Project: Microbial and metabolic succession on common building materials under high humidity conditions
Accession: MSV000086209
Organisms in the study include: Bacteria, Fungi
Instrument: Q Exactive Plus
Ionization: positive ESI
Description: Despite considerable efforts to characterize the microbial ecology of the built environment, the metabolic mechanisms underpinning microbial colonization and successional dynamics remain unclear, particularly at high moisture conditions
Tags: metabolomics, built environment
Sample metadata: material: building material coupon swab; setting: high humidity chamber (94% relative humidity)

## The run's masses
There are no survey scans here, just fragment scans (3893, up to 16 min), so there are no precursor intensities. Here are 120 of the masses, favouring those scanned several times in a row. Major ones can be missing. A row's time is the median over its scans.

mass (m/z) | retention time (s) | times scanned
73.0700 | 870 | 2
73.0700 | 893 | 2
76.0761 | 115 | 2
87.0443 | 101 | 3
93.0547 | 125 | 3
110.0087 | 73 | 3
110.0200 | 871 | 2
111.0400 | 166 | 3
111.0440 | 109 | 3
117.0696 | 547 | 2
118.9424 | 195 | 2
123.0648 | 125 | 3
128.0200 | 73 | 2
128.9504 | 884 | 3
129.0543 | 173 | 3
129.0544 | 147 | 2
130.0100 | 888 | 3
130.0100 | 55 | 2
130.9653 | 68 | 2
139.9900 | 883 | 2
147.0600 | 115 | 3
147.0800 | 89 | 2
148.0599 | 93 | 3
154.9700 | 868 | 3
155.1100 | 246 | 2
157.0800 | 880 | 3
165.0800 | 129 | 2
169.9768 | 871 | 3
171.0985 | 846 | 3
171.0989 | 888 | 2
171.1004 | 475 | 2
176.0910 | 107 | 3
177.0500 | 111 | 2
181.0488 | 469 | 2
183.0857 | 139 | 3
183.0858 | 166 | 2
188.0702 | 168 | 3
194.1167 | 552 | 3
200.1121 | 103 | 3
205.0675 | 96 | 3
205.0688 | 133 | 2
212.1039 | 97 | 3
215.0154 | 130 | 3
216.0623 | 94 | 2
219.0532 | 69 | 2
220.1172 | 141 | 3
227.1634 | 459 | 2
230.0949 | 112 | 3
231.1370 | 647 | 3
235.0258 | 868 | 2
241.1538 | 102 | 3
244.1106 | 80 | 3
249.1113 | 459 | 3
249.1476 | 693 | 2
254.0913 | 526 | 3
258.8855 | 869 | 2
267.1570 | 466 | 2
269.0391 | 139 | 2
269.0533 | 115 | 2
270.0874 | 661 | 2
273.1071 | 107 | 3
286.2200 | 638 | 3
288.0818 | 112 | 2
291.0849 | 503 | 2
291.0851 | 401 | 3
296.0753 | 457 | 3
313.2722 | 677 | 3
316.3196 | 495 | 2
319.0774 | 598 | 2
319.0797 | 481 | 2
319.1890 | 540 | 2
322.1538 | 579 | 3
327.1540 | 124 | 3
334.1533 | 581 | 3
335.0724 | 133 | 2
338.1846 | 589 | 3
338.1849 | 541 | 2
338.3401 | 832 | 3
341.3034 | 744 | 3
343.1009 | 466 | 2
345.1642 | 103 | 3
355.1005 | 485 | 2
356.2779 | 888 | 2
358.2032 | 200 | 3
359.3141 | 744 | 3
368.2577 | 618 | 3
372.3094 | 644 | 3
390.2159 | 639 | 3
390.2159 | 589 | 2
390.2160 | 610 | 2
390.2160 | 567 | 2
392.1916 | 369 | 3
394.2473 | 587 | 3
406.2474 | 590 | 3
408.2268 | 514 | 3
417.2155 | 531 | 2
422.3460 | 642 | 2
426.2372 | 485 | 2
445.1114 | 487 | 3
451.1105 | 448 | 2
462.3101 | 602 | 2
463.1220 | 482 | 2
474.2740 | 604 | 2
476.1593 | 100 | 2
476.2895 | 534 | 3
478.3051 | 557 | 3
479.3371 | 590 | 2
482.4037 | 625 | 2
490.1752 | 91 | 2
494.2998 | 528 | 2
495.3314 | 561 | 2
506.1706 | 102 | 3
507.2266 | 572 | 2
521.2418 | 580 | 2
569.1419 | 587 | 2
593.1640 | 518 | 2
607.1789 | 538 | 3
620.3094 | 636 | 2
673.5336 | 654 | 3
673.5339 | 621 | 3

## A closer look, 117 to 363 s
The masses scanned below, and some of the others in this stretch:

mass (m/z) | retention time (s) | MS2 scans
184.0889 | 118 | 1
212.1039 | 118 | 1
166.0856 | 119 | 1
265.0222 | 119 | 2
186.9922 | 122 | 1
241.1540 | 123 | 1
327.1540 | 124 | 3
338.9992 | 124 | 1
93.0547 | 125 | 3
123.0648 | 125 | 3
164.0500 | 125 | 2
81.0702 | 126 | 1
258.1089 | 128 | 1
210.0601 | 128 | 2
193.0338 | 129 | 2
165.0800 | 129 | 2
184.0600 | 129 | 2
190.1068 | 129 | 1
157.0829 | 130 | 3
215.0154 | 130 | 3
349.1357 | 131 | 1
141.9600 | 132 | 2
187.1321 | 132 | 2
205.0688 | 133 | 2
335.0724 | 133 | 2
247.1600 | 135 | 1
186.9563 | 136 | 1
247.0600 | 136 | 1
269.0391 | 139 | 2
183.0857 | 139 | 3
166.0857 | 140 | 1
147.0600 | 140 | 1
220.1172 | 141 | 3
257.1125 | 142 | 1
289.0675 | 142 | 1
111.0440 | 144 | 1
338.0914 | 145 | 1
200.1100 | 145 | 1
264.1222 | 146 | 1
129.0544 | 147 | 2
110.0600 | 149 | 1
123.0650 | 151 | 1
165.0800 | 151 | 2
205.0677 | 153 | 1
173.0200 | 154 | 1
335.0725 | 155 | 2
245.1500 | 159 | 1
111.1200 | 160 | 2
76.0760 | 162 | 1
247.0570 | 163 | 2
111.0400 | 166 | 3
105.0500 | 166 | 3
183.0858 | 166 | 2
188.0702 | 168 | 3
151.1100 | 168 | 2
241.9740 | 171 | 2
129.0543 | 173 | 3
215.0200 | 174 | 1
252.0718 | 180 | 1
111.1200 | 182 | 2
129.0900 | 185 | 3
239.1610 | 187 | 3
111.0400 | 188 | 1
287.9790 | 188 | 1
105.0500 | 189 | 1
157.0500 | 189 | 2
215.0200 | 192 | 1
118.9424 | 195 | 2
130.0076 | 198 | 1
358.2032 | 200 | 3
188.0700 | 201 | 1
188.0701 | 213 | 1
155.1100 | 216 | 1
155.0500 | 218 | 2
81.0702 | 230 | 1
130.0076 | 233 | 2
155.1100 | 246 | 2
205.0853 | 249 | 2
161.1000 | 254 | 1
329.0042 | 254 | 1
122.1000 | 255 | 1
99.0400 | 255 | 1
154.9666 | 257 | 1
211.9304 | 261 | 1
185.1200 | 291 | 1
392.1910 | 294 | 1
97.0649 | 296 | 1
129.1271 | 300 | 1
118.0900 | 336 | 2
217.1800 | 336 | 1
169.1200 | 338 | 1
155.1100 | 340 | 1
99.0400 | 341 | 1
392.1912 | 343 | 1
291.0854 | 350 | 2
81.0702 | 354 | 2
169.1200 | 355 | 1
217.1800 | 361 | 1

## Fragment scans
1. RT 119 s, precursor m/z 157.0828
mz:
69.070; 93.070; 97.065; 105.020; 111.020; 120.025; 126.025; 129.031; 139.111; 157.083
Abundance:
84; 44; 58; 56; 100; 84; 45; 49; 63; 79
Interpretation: Tentative composition C6H14NaO3+. This scan alone may not settle the call. Much of the strong signal is not assigned to this ion.

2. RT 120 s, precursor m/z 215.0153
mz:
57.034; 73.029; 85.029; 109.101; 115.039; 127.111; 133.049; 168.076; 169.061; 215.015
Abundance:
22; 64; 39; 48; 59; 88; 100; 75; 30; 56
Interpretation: Tentative composition C6H8NaO7+. Another ion of the same compound would help confirm this.

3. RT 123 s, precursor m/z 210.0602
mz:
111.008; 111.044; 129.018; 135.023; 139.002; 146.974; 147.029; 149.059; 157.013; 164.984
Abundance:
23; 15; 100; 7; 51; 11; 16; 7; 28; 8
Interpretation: Likely formula C6H8O7 ([M+NH4]+, ion C6H12NO7+). Confidence 0.98.
Assigned peaks: 157.013: C6H5O5+ loss of 2 H2O + NH3; 147.029: C5H7O5+ loss of CH5NO2; 129.018: C5H5O4+; 111.008: C5H3O3+
Possible structures for C6H8O7 [M+NH4]+ (probability): Citric acid, O=C(O)CC(O)(CC(=O)O)C(=O)O (0.48); 2-(dioxiran-3-ylmethyl)-2-hydroxybutanedioic acid, O=C(O)CC(O)(CC1OO1)C(=O)O (0.04); 2-[(3R)-3,5,5-trihydroxy-2-oxooxolan-3-yl]acetic acid, O=C(O)CC1(O)CC(O)(O)OC1=O (0.03); none of these (0.45)

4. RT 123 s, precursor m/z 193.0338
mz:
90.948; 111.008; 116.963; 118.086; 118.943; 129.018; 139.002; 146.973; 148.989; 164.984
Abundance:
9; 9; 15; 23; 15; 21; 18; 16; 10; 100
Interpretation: Ion formula C6H9O7+; adduct and structure open. Much of the strong signal is not assigned to this ion.

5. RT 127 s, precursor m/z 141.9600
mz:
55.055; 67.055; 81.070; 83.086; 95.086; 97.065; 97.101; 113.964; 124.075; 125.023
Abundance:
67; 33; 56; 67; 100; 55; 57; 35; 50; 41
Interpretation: Unassigned.

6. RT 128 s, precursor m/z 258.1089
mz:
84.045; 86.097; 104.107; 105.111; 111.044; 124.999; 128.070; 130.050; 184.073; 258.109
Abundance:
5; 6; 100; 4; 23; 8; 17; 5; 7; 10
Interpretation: Formula C8H21NO6P, ion [M]+. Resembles Glycero-3-phosphocholine (C[N+](C)(C)CCOP(=O)(O)OCC(O)CO) but not peak for peak; possibly an isomer. (Lipids and lipid-like molecules / Glycerophospholipids).
Assigned peaks: 258.109: C8H21NO6P+ (precursor); 184.073: C5H15NO4P+ loss of C3H6O2; 124.999: C2H6O4P+ loss of C6H15NO2; 104.107: C5H14NO+ loss of C3H7O5P; 86.097: C5H12N+ loss of C3H9O6P

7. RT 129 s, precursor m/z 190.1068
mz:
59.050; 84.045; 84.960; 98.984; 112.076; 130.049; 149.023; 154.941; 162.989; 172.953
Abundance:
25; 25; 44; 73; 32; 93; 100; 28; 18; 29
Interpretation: Ion formula C8H16NO4+; adduct and structure open. Much of the strong signal is not assigned to this ion.

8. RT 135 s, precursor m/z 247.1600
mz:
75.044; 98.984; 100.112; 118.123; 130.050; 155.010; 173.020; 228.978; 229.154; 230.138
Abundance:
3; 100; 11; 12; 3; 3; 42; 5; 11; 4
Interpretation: Small ions: 118.123 C6H16NO+, 100.112 C6H14N+.

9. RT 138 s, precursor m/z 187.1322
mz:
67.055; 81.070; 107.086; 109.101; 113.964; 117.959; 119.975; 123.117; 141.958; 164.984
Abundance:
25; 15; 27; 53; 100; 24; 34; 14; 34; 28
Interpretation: Likely formula C10H18O3 ([M+H]+, ion C10H19O3+). Much of the strong signal is not assigned to this ion.

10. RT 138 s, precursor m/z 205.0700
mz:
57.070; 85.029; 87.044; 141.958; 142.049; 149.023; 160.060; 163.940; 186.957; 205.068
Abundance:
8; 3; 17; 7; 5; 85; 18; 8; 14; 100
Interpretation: Small ions: 142.049 C6H8NO3+, 87.044 C4H7O2+, 57.070 C4H9+. Candidate ion formulas, none certain: C8H13O6+ 0.50.

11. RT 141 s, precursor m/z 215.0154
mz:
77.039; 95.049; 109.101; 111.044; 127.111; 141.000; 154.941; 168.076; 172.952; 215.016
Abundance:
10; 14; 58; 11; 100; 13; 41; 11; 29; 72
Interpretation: Tentative composition C6H8NaO7+. Much of the strong signal is not assigned to this ion.

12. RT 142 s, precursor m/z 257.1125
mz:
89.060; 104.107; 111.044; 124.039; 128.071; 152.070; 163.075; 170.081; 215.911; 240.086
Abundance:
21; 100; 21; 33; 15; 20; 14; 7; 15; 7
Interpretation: Likely formula C11H16N2O5 ([M+H]+, ion C11H17N2O5+). Confidence 0.71.
Assigned peaks: 240.086: C11H14NO5+ loss of NH3; 170.081: C8H12NO3+ loss of C3H5NO2; 163.075: C10H11O2+ loss of CH6N2O3; 152.070: C8H10NO2+ loss of C3H7NO3; 128.071: C6H10NO2+ loss of C5H7NO3; 124.039: C6H6NO2+ loss of C5H11NO3; 111.044: C6H7O2+ loss of C5H10N2O3; 104.107: C5H14NO+ loss of C6H3NO4; 89.060: C4H9O2+ loss of C7H8N2O3

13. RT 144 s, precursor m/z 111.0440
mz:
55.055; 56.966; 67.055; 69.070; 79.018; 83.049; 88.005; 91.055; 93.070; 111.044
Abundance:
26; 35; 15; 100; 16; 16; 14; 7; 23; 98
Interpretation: Likely formula C6H6O2 ([M+H]+, ion C6H7O2+).

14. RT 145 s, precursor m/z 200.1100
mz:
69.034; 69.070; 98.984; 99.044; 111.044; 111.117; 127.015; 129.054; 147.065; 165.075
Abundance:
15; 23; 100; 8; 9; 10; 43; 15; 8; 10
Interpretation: Small ions: 111.117 C8H15+, 69.070 C5H9+, 69.034 C4H5O+.

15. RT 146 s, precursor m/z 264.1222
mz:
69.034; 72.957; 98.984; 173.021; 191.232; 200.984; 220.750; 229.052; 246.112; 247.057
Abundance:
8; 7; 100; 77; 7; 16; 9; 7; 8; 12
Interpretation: Tentative composition C14H18NO4+. Much of the strong signal is not assigned to this ion.

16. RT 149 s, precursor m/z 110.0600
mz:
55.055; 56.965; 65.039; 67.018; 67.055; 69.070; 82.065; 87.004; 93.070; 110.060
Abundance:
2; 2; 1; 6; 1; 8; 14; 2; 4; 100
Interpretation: Tentative composition C6H8NO+. Confidence 0.65.
Assigned peaks: 110.060: C6H8NO+ (precursor); 82.065: C5H8N+ loss of CO; 67.055: C5H7+ loss of HNCO; 67.018: C4H3O+ loss of C2H5N; 65.039: C5H5+ loss of CH3NO; 55.055: C4H7+ loss of C2HNO

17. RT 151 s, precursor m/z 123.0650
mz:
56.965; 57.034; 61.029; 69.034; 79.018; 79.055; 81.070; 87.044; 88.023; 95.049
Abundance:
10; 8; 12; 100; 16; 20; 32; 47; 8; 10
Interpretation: [M+H]+ of C4H10O4; best candidate, uncertain: Erythritol, OCC(O)C(O)CO. Confidence 0.57. Likely class: Organooxygen compounds.
Assigned peaks: 87.044: C4H7O2+ loss of 2 H2O; 69.034: C4H5O+ loss of 3 H2O; 61.029: C2H5O2+ loss of C2H6O2; 57.034: C3H5O+
Possible structures for C4H10O4 [M+H]+ (probability): Erythritol, OCC(O)C(O)CO (0.57); butane-1,2,2,4-tetrol, OCCC(O)(O)CO (0.03); none of these (0.40)

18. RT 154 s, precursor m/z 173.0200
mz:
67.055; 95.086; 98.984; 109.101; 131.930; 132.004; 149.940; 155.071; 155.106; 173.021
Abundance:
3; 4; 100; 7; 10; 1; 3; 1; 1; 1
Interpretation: Likely formula C3H9O6P ([M+H]+, ion C3H10O6P+). Confidence 0.98.
Assigned peaks: 173.021: C3H10O6P+ (precursor); 98.984: H4O4P+ loss of C3H6O2
Possible structures for C3H9O6P [M+H]+ (probability): Glycerol 3-phosphate, O=P(O)(O)OCC(O)CO (0.38); Glycerol 2-phosphate, O=P(O)(O)OC(CO)CO (0.11); 1,2-dihydroxypropyl dihydrogen phosphate, CC(O)C(O)OP(=O)(O)O (0.05); 1,1-dihydroxypropan-2-yl dihydrogen phosphate, CC(OP(=O)(O)O)C(O)O (0.04); none of these (0.42)

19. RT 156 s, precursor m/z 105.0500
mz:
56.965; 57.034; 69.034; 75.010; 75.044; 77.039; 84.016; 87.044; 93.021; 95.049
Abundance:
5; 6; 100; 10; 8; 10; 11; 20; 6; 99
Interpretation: Unknown.

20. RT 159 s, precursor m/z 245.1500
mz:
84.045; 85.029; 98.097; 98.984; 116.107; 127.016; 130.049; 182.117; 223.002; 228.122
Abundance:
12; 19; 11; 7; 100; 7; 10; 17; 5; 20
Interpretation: Likely formula C11H20N2O4 ([M+H]+, ion C11H21N2O4+). Confidence 0.74. Likely class: Carboxylic acids and derivatives.
Assigned peaks: 228.122: C11H18NO4+ loss of NH3; 182.117: C10H16NO2+ loss of CH5NO2; 130.049: C5H8NO3+ loss of C6H13NO; 116.107: C6H14NO+ loss of C5H7NO3; 98.097: C6H12N+ loss of C5H9NO4; 85.029: C4H5O2+ loss of C7H16N2O2; 84.045: C4H6NO+ loss of C7H15NO3
Possible structures for C11H20N2O4 [M+H]+ (probability): CC(C)CC(C=O)NC(=O)CCC(N)C(=O)O (0.10); none of these (0.90)

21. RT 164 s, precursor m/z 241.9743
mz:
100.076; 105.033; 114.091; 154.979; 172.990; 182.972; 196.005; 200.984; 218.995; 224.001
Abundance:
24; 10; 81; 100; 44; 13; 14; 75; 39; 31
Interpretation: Not annotated.

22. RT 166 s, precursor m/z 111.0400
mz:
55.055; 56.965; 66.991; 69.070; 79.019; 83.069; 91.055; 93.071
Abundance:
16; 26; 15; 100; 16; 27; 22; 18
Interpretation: Unknown.

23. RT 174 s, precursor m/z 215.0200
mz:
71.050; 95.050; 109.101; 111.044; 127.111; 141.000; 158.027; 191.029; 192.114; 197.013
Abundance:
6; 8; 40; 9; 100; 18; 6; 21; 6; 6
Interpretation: Small ions: 111.044 C6H7O2+.

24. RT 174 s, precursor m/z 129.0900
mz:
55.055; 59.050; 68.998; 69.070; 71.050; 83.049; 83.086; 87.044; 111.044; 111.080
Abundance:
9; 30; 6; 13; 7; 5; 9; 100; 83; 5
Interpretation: Likely formula C7H12O2 ([M+H]+, ion C7H13O2+). Confidence 0.79.
Assigned peaks: 111.080: C7H11O+ loss of H2O; 87.044: C4H7O2+ loss of C3H6; 83.086: C6H11+ loss of CH2O2; 83.049: C5H7O+ loss of C2H6O; 71.050: C4H7O+ loss of C3H6O; 69.070: C5H9+ loss of C2H4O2; 59.050: C3H7O+ loss of C4H6O; 55.055: C4H7+ loss of C3H6O2
Possible structures for C7H12O2 [M+H]+ (probability): 2,3-heptanedione, CCCCC(=O)C(C)=O (0.13); 5-Methylhexane-2,3-dione, CC(=O)C(=O)CC(C)C (0.04); 4,6-dimethyl-2-methylidene-1,3-dioxane, C=C1OC(C)CC(C)O1 (0.03); none of these (0.80)

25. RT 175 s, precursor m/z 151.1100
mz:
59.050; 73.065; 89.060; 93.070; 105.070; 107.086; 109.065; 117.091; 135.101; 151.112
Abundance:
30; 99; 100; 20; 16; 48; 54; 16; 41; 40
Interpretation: Ion formula C10H15O+; adduct and structure open. Confidence 0.92.
Assigned peaks: 151.112: C10H15O+ (precursor); 109.065: C7H9O+ loss of C3H6; 107.086: C8H11+ loss of C2H4O; 105.070: C8H9+ loss of C2H6O; 93.070: C7H9+ loss of C3H6O; 73.065: C4H9O+ loss of C6H6; 59.050: C3H7O+ loss of C7H8

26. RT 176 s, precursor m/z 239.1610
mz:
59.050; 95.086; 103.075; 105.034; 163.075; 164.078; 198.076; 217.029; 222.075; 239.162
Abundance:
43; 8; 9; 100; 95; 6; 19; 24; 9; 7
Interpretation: Tentative composition C12H24NaO3+. Another ion of the same compound would help confirm this.

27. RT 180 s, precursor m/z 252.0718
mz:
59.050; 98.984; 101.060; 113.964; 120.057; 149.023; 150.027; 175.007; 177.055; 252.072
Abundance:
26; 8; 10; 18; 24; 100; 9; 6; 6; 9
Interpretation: Small ions: 59.050 C3H7O+.

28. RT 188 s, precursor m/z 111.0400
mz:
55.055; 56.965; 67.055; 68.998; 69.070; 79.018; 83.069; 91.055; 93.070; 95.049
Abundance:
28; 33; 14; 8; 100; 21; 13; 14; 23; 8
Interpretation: No confident match or formula.

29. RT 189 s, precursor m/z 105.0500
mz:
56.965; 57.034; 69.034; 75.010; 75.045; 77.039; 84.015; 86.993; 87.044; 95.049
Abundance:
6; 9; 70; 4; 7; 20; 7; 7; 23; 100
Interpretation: Unknown.

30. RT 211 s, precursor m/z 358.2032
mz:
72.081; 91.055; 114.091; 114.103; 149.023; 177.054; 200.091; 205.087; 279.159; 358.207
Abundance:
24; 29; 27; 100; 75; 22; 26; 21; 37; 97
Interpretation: Small ions: 114.091 C6H12NO+, 91.055 C7H7+, 72.081 C4H10N+. Possible markers: 91.055 (benzyl or tropylium).

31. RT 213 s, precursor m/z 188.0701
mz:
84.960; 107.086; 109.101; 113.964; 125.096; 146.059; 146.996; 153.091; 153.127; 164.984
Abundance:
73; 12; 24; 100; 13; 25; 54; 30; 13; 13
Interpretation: Ion formula C11H10NO2+; adduct and structure open. This scan alone may not settle the call. Much of the strong signal is not assigned to this ion.

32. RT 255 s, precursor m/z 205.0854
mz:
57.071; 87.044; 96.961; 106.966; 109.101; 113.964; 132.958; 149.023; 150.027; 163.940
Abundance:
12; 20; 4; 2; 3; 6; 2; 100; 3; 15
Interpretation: Ion formula C12H13O3+; adduct and structure open. This scan alone may not settle the call. Confidence 0.93.
Assigned peaks: 149.023: C8H5O3+ loss of C4H8; 87.044: C4H7O2+ loss of C8H6O; 57.071: C4H9+ loss of C8H4O3
Possible structures for C12H14O4 [M+H-H2O]+ (probability): Diethyl phthalate, CCOC(=O)c1ccccc1C(=O)OCC (0.18); Monobutyl phthalate, CCCCOC(=O)c1ccccc1C(=O)O (0.10); none of these (0.72)

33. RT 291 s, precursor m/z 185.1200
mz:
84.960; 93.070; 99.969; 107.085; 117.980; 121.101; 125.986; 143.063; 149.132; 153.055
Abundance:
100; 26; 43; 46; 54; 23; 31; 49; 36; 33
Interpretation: No annotation.

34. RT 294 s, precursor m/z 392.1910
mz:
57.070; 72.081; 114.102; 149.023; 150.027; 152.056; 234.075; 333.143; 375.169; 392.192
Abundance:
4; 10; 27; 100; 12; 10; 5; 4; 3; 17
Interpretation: Likely formula C18H25N5O5 ([M+H]+, ion C18H26N5O5+). Confidence 0.76. Likely class: Carboxylic acids and derivatives.
Assigned peaks: 392.192: C18H26N5O5+ (precursor); 152.056: C5H6N5O+; 149.023: C8H5O3+; 114.102: C5H12N3+; 72.081: C4H10N+; 57.070: C4H9+
Possible structures for C18H25N5O5 [M+H]+ (probability): Estatin A, N=C(N)NCCCCNC(=O)C(Cc1ccccc1)NC(=O)C1OC1C(=O)O (0.30); none of these (0.70)

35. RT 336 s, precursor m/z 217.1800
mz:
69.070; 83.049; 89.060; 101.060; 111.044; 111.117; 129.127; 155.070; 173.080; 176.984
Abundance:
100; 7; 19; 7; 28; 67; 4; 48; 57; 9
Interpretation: Likely formula C12H24O3 ([M+H]+, ion C12H25O3+). Confidence 0.78.
Assigned peaks: 129.127: C8H17O+ loss of C4H8O2; 111.117: C8H15+ loss of C4H10O3; 101.060: C5H9O2+ loss of C7H16O; 83.049: C5H7O+; 69.070: C5H9+ loss of C7H16O3
Possible structures for C12H24O3 [M+H]+ (probability): CC(C)C(=O)OCC(C)(C)C(O)C(C)C (0.27); (1-hydroxy-2,2,4-trimethylpentan-3-yl) 2-methylpropanoate, CC(C)C(=O)OC(C(C)C)C(C)(C)CO (0.05); 3-hydroxy-2,4,4-trimethylpentyl 2-methylpropanoate, CC(C)C(=O)OCC(C)C(O)C(C)(C)C (0.03); none of these (0.65)

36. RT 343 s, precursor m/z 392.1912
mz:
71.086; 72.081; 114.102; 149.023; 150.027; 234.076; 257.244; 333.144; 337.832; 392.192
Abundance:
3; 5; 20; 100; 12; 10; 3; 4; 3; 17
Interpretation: Likely formula C18H25N5O5 ([M+H]+, ion C18H26N5O5+). Confidence 0.75. Likely class: Carboxylic acids and derivatives.
Assigned peaks: 392.192: C18H26N5O5+ (precursor); 333.144: C17H21N2O5+ loss of CH5N3; 234.076: C12H12NO4+ loss of C6H14N4O; 149.023: C8H5O3+; 114.102: C5H12N3+; 72.081: C4H10N+
Possible structures for C18H25N5O5 [M+H]+ (probability): Estatin A, N=C(N)NCCCCNC(=O)C(Cc1ccccc1)NC(=O)C1OC1C(=O)O (0.30); none of these (0.70)

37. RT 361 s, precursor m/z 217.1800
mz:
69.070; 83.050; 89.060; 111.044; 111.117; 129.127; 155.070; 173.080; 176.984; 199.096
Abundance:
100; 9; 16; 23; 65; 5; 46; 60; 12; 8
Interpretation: Likely formula C12H24O3 ([M+H]+, ion C12H25O3+). Confidence 0.78.
Assigned peaks: 129.127: C8H17O+ loss of C4H8O2; 111.117: C8H15+ loss of C4H10O3; 83.050: C5H7O+; 69.070: C5H9+ loss of C7H16O3
Possible structures for C12H24O3 [M+H]+ (probability): CC(C)C(=O)OCC(C)(C)C(O)C(C)C (0.27); (1-hydroxy-2,2,4-trimethylpentan-3-yl) 2-methylpropanoate, CC(C)C(=O)OC(C(C)C)C(C)(C)CO (0.05); 3-hydroxy-2,4,4-trimethylpentyl 2-methylpropanoate, CC(C)C(=O)OCC(C)C(O)C(C)(C)C (0.03); none of these (0.65)

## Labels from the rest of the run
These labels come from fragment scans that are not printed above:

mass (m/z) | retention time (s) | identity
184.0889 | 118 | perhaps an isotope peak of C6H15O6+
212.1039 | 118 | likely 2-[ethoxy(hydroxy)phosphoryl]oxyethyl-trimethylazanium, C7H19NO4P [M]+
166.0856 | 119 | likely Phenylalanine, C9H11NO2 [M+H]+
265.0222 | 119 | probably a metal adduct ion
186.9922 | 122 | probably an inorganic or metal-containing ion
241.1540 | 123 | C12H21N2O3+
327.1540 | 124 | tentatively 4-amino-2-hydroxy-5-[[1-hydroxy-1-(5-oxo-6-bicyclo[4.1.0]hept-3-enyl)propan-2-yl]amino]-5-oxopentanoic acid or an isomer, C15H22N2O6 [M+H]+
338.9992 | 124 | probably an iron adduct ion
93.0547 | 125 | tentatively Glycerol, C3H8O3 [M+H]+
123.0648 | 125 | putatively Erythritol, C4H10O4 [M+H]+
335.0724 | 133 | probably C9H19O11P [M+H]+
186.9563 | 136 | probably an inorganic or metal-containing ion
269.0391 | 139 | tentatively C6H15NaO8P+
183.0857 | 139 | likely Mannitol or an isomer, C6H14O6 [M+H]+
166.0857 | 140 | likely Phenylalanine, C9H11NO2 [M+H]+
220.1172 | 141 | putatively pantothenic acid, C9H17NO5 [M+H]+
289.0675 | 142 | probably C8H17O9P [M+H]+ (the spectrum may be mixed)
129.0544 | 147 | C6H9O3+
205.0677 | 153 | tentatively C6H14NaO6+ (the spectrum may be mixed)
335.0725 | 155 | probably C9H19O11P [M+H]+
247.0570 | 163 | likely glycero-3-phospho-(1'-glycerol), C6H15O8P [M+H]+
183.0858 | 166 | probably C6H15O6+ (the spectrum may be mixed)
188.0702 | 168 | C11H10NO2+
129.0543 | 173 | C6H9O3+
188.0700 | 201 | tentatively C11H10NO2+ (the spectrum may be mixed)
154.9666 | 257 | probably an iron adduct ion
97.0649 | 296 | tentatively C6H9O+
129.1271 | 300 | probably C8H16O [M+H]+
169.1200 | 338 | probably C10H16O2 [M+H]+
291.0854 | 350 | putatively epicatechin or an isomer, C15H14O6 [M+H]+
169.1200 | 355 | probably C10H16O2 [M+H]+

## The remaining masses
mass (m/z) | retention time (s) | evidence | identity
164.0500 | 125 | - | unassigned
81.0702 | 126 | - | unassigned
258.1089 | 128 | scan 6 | tentatively Glycero-3-phosphocholine or an isomer, C8H21NO6P [M]+
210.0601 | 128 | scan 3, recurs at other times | probably C6H8O7 [M+NH4]+ (perhaps background, or a peak's tail)
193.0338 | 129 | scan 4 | probably C6H9O7+ (the spectrum may be mixed)
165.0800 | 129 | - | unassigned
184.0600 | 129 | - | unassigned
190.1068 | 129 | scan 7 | probably C8H16NO4+ (the spectrum may be mixed)
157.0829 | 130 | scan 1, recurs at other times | tentatively C6H14NaO3+ (the spectrum may be mixed) (perhaps background, or a peak's tail)
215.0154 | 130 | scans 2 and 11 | tentatively C6H8NaO7+
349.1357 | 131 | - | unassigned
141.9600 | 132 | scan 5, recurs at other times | unassigned (perhaps background, or a peak's tail)
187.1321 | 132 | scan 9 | probably C10H18O3 [M+H]+ (the spectrum may be mixed)
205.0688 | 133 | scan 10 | unassigned
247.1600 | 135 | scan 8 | unassigned
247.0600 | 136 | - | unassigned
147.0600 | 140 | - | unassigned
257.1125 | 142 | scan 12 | probably C11H16N2O5 [M+H]+
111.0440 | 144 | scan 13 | probably C6H6O2 [M+H]+
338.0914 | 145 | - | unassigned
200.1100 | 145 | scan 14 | unassigned
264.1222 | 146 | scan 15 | tentatively C14H18NO4+ (the spectrum may be mixed)
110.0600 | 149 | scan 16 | tentatively C6H8NO+
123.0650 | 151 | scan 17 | tentatively Erythritol, C4H10O4 [M+H]+
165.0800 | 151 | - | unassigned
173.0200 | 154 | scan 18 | probably C3H9O6P [M+H]+
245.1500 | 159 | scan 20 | probably C11H20N2O4 [M+H]+
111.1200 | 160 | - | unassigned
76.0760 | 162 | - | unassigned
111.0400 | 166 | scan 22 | unassigned
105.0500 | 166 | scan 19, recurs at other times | unassigned (perhaps background, or a peak's tail)
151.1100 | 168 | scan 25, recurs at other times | C10H15O+ (perhaps background, or a peak's tail)
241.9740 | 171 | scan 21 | unassigned
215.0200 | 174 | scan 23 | unassigned
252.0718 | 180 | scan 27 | unassigned
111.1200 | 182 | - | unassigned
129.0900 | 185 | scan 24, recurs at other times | probably C7H12O2 [M+H]+ (perhaps background, or a peak's tail)
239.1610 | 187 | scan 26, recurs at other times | tentatively C12H24NaO3+ (perhaps background, or a peak's tail)
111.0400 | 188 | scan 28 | unassigned
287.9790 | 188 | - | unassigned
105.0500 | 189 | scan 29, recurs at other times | unassigned (perhaps background, or a peak's tail)
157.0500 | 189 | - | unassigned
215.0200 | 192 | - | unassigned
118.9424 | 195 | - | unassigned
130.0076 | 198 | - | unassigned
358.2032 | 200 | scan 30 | unassigned
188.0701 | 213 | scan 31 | probably C11H10NO2+ (the spectrum may be mixed)
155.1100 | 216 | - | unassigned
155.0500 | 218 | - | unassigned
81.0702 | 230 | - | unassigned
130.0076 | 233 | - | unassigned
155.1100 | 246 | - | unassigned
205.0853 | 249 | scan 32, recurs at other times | probably C12H13O3+ (perhaps background, or a peak's tail)
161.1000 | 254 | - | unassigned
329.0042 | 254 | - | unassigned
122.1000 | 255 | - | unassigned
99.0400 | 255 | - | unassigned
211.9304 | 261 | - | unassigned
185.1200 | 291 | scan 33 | unassigned
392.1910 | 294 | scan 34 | probably C18H25N5O5 [M+H]+
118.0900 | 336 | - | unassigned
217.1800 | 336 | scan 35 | probably C12H24O3 [M+H]+
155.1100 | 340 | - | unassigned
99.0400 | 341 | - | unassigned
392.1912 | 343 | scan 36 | probably C18H25N5O5 [M+H]+
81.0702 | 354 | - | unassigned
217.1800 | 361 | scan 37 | probably C12H24O3 [M+H]+